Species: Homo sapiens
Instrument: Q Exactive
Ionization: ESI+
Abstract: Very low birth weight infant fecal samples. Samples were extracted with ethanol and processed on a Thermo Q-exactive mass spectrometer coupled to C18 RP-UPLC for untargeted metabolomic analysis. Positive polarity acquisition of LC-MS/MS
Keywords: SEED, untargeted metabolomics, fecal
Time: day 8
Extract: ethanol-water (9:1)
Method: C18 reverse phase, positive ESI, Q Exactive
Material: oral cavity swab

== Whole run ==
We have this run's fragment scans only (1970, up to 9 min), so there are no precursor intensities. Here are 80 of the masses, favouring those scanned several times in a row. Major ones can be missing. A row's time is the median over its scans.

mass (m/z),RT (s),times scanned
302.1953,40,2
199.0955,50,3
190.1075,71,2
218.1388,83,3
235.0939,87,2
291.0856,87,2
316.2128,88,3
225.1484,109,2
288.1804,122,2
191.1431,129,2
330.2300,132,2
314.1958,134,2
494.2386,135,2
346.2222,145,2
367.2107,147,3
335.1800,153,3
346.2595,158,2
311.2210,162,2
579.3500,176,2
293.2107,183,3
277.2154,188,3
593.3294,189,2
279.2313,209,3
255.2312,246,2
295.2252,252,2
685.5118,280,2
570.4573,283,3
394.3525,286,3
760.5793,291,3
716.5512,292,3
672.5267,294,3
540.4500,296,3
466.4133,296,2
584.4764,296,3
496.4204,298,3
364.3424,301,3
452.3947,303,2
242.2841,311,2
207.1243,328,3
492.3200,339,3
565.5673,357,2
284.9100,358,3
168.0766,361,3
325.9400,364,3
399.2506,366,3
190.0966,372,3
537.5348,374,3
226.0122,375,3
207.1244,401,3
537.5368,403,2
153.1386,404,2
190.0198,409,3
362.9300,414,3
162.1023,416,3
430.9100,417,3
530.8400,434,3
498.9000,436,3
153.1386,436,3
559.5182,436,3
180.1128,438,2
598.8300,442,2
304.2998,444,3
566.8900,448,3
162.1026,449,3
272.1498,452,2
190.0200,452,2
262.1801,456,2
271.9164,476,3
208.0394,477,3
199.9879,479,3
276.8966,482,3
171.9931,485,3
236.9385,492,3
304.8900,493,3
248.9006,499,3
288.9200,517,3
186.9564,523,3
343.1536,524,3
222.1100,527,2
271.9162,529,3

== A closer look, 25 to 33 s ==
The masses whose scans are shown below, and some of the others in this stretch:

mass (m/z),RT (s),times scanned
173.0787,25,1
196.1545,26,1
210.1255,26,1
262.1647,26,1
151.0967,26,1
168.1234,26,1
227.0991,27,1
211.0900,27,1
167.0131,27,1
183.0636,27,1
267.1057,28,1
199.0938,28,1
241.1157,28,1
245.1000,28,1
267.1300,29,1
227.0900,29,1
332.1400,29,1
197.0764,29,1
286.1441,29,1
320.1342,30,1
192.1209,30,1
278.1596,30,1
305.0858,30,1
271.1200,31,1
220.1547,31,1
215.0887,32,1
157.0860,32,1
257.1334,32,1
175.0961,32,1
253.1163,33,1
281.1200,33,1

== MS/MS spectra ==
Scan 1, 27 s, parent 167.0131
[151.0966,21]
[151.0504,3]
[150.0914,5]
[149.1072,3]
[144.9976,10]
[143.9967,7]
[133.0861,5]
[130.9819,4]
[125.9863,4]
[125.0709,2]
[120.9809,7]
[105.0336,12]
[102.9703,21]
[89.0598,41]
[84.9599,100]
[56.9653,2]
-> Likely inorganic or metal-containing ion. A better scan would help confirm this. (p = 0.78)

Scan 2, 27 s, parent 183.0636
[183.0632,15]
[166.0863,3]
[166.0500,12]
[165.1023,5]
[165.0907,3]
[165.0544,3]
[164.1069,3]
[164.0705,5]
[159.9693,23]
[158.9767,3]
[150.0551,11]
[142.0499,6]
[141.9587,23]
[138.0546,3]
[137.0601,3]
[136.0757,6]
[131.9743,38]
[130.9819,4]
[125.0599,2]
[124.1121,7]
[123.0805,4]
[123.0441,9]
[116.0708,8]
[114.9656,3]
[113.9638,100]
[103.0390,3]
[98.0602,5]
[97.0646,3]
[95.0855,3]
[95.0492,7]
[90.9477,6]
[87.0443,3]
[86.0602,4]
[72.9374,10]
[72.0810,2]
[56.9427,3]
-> Tentative composition C7H12NaO4+. Another ion of the same compound would help confirm this. Some main peaks are unassigned, so the spectrum may be mixed.

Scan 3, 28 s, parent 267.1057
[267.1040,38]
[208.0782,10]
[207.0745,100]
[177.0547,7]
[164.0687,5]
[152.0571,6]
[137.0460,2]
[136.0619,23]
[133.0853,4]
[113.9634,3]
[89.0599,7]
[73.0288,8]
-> By mass alone: 89.0599 C4H9O2+, 73.0288 C3H5O2+.

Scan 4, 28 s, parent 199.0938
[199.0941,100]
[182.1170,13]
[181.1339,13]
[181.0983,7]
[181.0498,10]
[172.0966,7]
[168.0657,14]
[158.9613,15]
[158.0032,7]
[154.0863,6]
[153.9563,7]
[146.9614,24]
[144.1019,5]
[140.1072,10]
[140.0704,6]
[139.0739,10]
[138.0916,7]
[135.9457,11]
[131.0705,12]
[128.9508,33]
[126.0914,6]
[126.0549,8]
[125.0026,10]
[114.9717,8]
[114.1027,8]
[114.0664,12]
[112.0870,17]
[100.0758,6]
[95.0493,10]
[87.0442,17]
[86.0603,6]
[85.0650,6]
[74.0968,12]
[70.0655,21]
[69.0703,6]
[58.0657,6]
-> Neutral losses: C2H4O2 to 139.0739. By mass alone: 87.0442 C4H7O2+, 70.0655 C4H8N+, 69.0703 C5H9+. Possible markers: 70.0655 (proline immonium).

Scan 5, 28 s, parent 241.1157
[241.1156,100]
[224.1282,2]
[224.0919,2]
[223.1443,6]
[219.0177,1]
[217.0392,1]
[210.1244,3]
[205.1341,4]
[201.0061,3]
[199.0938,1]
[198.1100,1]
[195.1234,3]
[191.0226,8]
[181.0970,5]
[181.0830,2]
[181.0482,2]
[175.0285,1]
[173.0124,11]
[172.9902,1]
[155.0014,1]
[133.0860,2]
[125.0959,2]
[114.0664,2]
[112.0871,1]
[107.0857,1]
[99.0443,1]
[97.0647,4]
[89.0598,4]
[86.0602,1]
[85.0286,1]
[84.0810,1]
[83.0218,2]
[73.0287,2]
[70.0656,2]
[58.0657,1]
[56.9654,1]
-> Neutral losses: HNCO to 198.1100. By mass alone: 89.0598 C4H9O2+, 86.0602 C4H8NO+, 85.0286 C4H5O2+, 84.0810 C5H10N+, 73.0287 C3H5O2+, 70.0656 C4H8N+, 58.0657 C3H8N+. Possible markers: 89.0598 (polyethylene glycol unit), 70.0656 (proline immonium).

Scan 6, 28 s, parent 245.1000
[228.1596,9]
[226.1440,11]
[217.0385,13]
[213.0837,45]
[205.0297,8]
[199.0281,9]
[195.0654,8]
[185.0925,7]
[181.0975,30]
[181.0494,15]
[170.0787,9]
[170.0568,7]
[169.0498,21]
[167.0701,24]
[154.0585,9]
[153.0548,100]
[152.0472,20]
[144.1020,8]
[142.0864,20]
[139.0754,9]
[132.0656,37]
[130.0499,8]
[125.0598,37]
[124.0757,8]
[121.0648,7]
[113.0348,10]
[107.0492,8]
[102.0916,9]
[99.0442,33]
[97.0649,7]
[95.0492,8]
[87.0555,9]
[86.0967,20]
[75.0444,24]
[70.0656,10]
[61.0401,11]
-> By mass alone: 87.0555 C3H7N2O+, 86.0967 C5H12N+, 75.0444 C3H7O2+, 70.0656 C4H8N+. Possible markers: 86.0967 (leucine or isoleucine immonium).

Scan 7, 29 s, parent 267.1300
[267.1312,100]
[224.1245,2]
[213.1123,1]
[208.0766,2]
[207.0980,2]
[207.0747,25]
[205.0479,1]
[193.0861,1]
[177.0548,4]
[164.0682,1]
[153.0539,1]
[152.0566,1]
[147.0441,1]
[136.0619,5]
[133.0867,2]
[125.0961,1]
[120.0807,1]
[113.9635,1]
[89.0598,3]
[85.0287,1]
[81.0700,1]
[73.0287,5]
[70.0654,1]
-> Tentative composition C11H20N2NaO4+. Another ion of the same compound would help confirm this. (p = 0.54).
Assigned peaks: 73.0287 = C3H5O2+; 89.0598 = C4H9O2+; 133.0867 = C6H13O3+; 207.0747 = C8H12N2NaO3+; 207.0980 = C10H16NaO3+; 224.1245 = C10H19NNaO3+; 267.1312 = precursor

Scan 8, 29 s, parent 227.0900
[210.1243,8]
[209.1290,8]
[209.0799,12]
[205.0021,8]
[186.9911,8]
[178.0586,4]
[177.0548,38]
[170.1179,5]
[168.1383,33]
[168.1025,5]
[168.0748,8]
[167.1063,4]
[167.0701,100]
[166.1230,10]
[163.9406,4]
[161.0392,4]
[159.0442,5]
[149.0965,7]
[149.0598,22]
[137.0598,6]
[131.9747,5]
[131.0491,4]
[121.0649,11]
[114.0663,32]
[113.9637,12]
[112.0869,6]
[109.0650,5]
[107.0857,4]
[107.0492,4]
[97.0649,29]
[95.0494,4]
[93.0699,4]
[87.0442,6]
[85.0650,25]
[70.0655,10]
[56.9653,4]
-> Tentative composition C11H15O5+. A better scan would help confirm this. (p = 0.72).
Assigned peaks: 85.0650 = C5H9O+; 87.0442 = C4H7O2+; 93.0699 = C7H9+; 97.0649 = C6H9O+; 107.0857 = C8H11+; 109.0650 = C7H9O+; 121.0649 = C8H9O+; 131.0491 = C9H7O+; 137.0598 = C8H9O2+; 149.0598 = C9H9O2+; 149.0965 = C10H13O+; 159.0442 = C10H7O2+; 167.0701 = C9H11O3+; 177.0548 = C10H9O3+; 209.0799 = C11H13O4+

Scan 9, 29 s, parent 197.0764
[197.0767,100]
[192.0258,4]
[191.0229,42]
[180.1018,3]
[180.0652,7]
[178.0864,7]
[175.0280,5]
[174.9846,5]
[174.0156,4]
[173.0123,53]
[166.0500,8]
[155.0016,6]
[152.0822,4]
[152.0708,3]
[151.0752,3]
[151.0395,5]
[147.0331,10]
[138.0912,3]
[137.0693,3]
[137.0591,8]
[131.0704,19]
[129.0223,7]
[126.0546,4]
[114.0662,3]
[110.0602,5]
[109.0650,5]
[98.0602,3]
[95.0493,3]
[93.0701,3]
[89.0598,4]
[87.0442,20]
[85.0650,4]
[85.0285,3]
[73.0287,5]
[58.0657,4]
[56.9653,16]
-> By mass alone: 93.0701 C7H9+, 58.0657 C3H8N+.

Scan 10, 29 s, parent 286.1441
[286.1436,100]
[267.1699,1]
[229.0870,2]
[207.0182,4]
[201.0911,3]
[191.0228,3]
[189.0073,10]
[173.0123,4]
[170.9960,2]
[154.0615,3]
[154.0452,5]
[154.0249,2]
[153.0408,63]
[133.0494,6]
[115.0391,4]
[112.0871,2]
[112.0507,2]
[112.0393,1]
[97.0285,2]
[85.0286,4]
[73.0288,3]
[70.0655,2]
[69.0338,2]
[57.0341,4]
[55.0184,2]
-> Tentative composition C17H20NO3+. A better scan would help confirm this.

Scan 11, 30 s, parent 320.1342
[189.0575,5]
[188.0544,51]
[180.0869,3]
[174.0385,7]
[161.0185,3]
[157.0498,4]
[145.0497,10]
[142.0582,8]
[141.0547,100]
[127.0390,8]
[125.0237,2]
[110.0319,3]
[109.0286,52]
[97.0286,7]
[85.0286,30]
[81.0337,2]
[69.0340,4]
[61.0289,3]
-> The ion is C13H22NO8+. (p = 1.00). Class: Organooxygen compounds.
Assigned peaks: 69.0340 = C4H5O+; 85.0286 = C4H5O2+; 97.0286 = C5H5O2+; 109.0286 = C6H5O2+; 127.0390 = C6H7O3+; 141.0547 = C7H9O3+; 145.0497 = C6H9O4+; 157.0498 = C7H9O4+; 188.0544 = C7H10NO5+

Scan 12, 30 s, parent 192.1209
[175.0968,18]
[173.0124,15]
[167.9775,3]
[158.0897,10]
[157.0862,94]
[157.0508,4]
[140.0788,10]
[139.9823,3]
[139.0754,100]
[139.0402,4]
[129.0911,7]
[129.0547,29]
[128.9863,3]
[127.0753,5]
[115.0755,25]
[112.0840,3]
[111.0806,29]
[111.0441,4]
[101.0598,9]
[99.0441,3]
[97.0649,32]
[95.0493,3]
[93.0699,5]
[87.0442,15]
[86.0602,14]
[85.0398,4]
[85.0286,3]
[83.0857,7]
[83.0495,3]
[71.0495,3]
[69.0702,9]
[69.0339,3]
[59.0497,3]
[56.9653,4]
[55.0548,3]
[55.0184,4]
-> Unknown.

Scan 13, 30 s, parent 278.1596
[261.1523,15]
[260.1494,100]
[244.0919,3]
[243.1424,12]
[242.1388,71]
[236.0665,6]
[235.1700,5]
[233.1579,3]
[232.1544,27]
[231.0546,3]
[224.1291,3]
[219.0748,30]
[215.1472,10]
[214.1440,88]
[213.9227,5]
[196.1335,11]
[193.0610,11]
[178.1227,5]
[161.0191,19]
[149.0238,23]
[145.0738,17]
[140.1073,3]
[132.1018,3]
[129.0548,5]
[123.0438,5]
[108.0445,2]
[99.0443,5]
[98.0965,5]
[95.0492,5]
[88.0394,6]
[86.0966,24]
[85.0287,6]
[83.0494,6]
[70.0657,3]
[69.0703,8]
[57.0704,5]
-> C12H24NO6+; most likely C12H23NO6 as [M+H]+. No structure assigned. (p = 0.95).
Assigned peaks: 57.0704 = C4H9+; 69.0703 = C5H9+; 83.0494 = C5H7O+; 85.0287 = C4H5O2+; 86.0966 = C5H12N+; 88.0394 = C3H6NO2+; 95.0492 = C6H7O+; 98.0965 = C6H12N+; 99.0443 = C5H7O2+; 123.0438 = C7H7O2+; 129.0548 = C6H9O3+; 149.0238 = C8H5O3+; 178.1227 = C11H16NO+; 196.1335 = C11H18NO2+; 214.1440 = C11H20NO3+; 232.1544 = C11H22NO4+; 242.1388 = C12H20NO4+; 260.1494 = C12H22NO5+

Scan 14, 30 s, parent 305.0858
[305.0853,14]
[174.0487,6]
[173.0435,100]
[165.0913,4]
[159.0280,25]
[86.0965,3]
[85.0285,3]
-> C11H14N4NaO5+; most likely C11H14N4O5 as [M+Na]+. No structure assigned. (p = 0.87).
Assigned peaks: 159.0280 = C5H4N4NaO+; 173.0435 = C6H6N4NaO+; 305.0853 = precursor
Structure candidates for C11H14N4O5 [M+Na]+, most likely first: 0.08 1-Methylinosine, Cn1cnc2c(ncn2C2OC(CO)C(O)C2O)c1=O; 0.03 6-O-methylinosine, COc1ncnc2c1ncn2C1OC(CO)C(O)C1O; 0.89 not listed

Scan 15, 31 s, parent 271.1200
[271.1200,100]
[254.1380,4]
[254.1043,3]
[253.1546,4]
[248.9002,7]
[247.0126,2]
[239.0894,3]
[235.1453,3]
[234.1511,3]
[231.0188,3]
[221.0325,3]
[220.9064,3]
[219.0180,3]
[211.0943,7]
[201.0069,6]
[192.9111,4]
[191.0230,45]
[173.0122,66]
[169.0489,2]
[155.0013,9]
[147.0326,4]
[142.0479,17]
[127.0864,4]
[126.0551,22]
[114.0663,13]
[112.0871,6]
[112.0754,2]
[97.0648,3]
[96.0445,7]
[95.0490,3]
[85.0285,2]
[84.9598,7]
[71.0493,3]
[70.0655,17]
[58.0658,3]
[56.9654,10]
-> Tentative composition C13H20ClN2O2+. (p = 0.57).
Assigned peaks: 58.0658 = C3H8N+; 70.0655 = C4H8N+; 71.0493 = C4H7O+; 95.0490 = C6H7O+; 96.0445 = C5H6NO+; 97.0648 = C6H9O+; 126.0551 = C6H8NO2+; 127.0864 = C6H11N2O+; 147.0326 = C5H8ClN2O+; 155.0013 = C6H4ClN2O+; 173.0122 = C6H6ClN2O2+; 271.1200 = precursor

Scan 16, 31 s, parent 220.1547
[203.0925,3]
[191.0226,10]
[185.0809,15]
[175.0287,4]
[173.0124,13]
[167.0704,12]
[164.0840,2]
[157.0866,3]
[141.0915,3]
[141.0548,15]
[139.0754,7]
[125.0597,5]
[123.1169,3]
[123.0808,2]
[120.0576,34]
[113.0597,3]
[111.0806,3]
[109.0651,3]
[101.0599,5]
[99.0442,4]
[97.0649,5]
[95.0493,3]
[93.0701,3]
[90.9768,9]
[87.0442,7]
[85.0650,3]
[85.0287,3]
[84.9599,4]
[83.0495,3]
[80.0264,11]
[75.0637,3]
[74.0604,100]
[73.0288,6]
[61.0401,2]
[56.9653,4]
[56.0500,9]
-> Tentative composition C10H22NO4+. (p = 0.59).
Assigned peaks: 56.0500 = C3H6N+; 73.0288 = C3H5O2+; 74.0604 = C3H8NO+; 80.0264 = C5H4O+•; 87.0442 = C4H7O2+; 97.0649 = C6H9O+; 101.0599 = C5H9O2+; 120.0576 = C8H8O+•; 125.0597 = C7H9O2+; 139.0754 = C8H11O2+

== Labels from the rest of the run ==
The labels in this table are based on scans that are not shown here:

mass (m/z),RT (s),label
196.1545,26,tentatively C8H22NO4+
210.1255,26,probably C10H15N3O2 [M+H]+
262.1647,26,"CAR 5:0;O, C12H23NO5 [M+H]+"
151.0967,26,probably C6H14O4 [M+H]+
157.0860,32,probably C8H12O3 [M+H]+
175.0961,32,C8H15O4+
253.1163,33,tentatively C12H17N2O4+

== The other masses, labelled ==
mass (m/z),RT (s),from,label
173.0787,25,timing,probably [M+Na]+ of the molecule that gives 151.0967 (C6H14O4)
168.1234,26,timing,probably [M+NH4]+ of the molecule that gives 151.0967 (C6H14O4)
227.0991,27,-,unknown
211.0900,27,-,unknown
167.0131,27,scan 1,probably an inorganic or metal-containing ion
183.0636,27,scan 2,tentatively C7H12NaO4+ (the spectrum may be mixed)
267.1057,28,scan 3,unknown
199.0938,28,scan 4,unknown
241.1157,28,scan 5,unknown
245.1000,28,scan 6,unknown
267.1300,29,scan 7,tentatively C11H20N2NaO4+
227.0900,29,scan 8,tentatively C11H15O5+
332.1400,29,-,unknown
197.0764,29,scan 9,unknown
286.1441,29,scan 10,tentatively C17H20NO3+
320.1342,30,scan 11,C13H22NO8+
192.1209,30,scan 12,unknown
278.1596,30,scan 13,probably C12H23NO6 [M+H]+
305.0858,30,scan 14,probably C11H14N4O5 [M+Na]+
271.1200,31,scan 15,tentatively C13H20ClN2O2+
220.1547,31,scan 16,tentatively C10H22NO4+
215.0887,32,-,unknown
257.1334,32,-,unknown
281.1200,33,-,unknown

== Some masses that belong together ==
- At 26 s, 3 masses probably come from one molecule, C6H14O4: 151.0967 [M+H]+, 173.0787 [M+Na]+ and 168.1234 [M+NH4]+.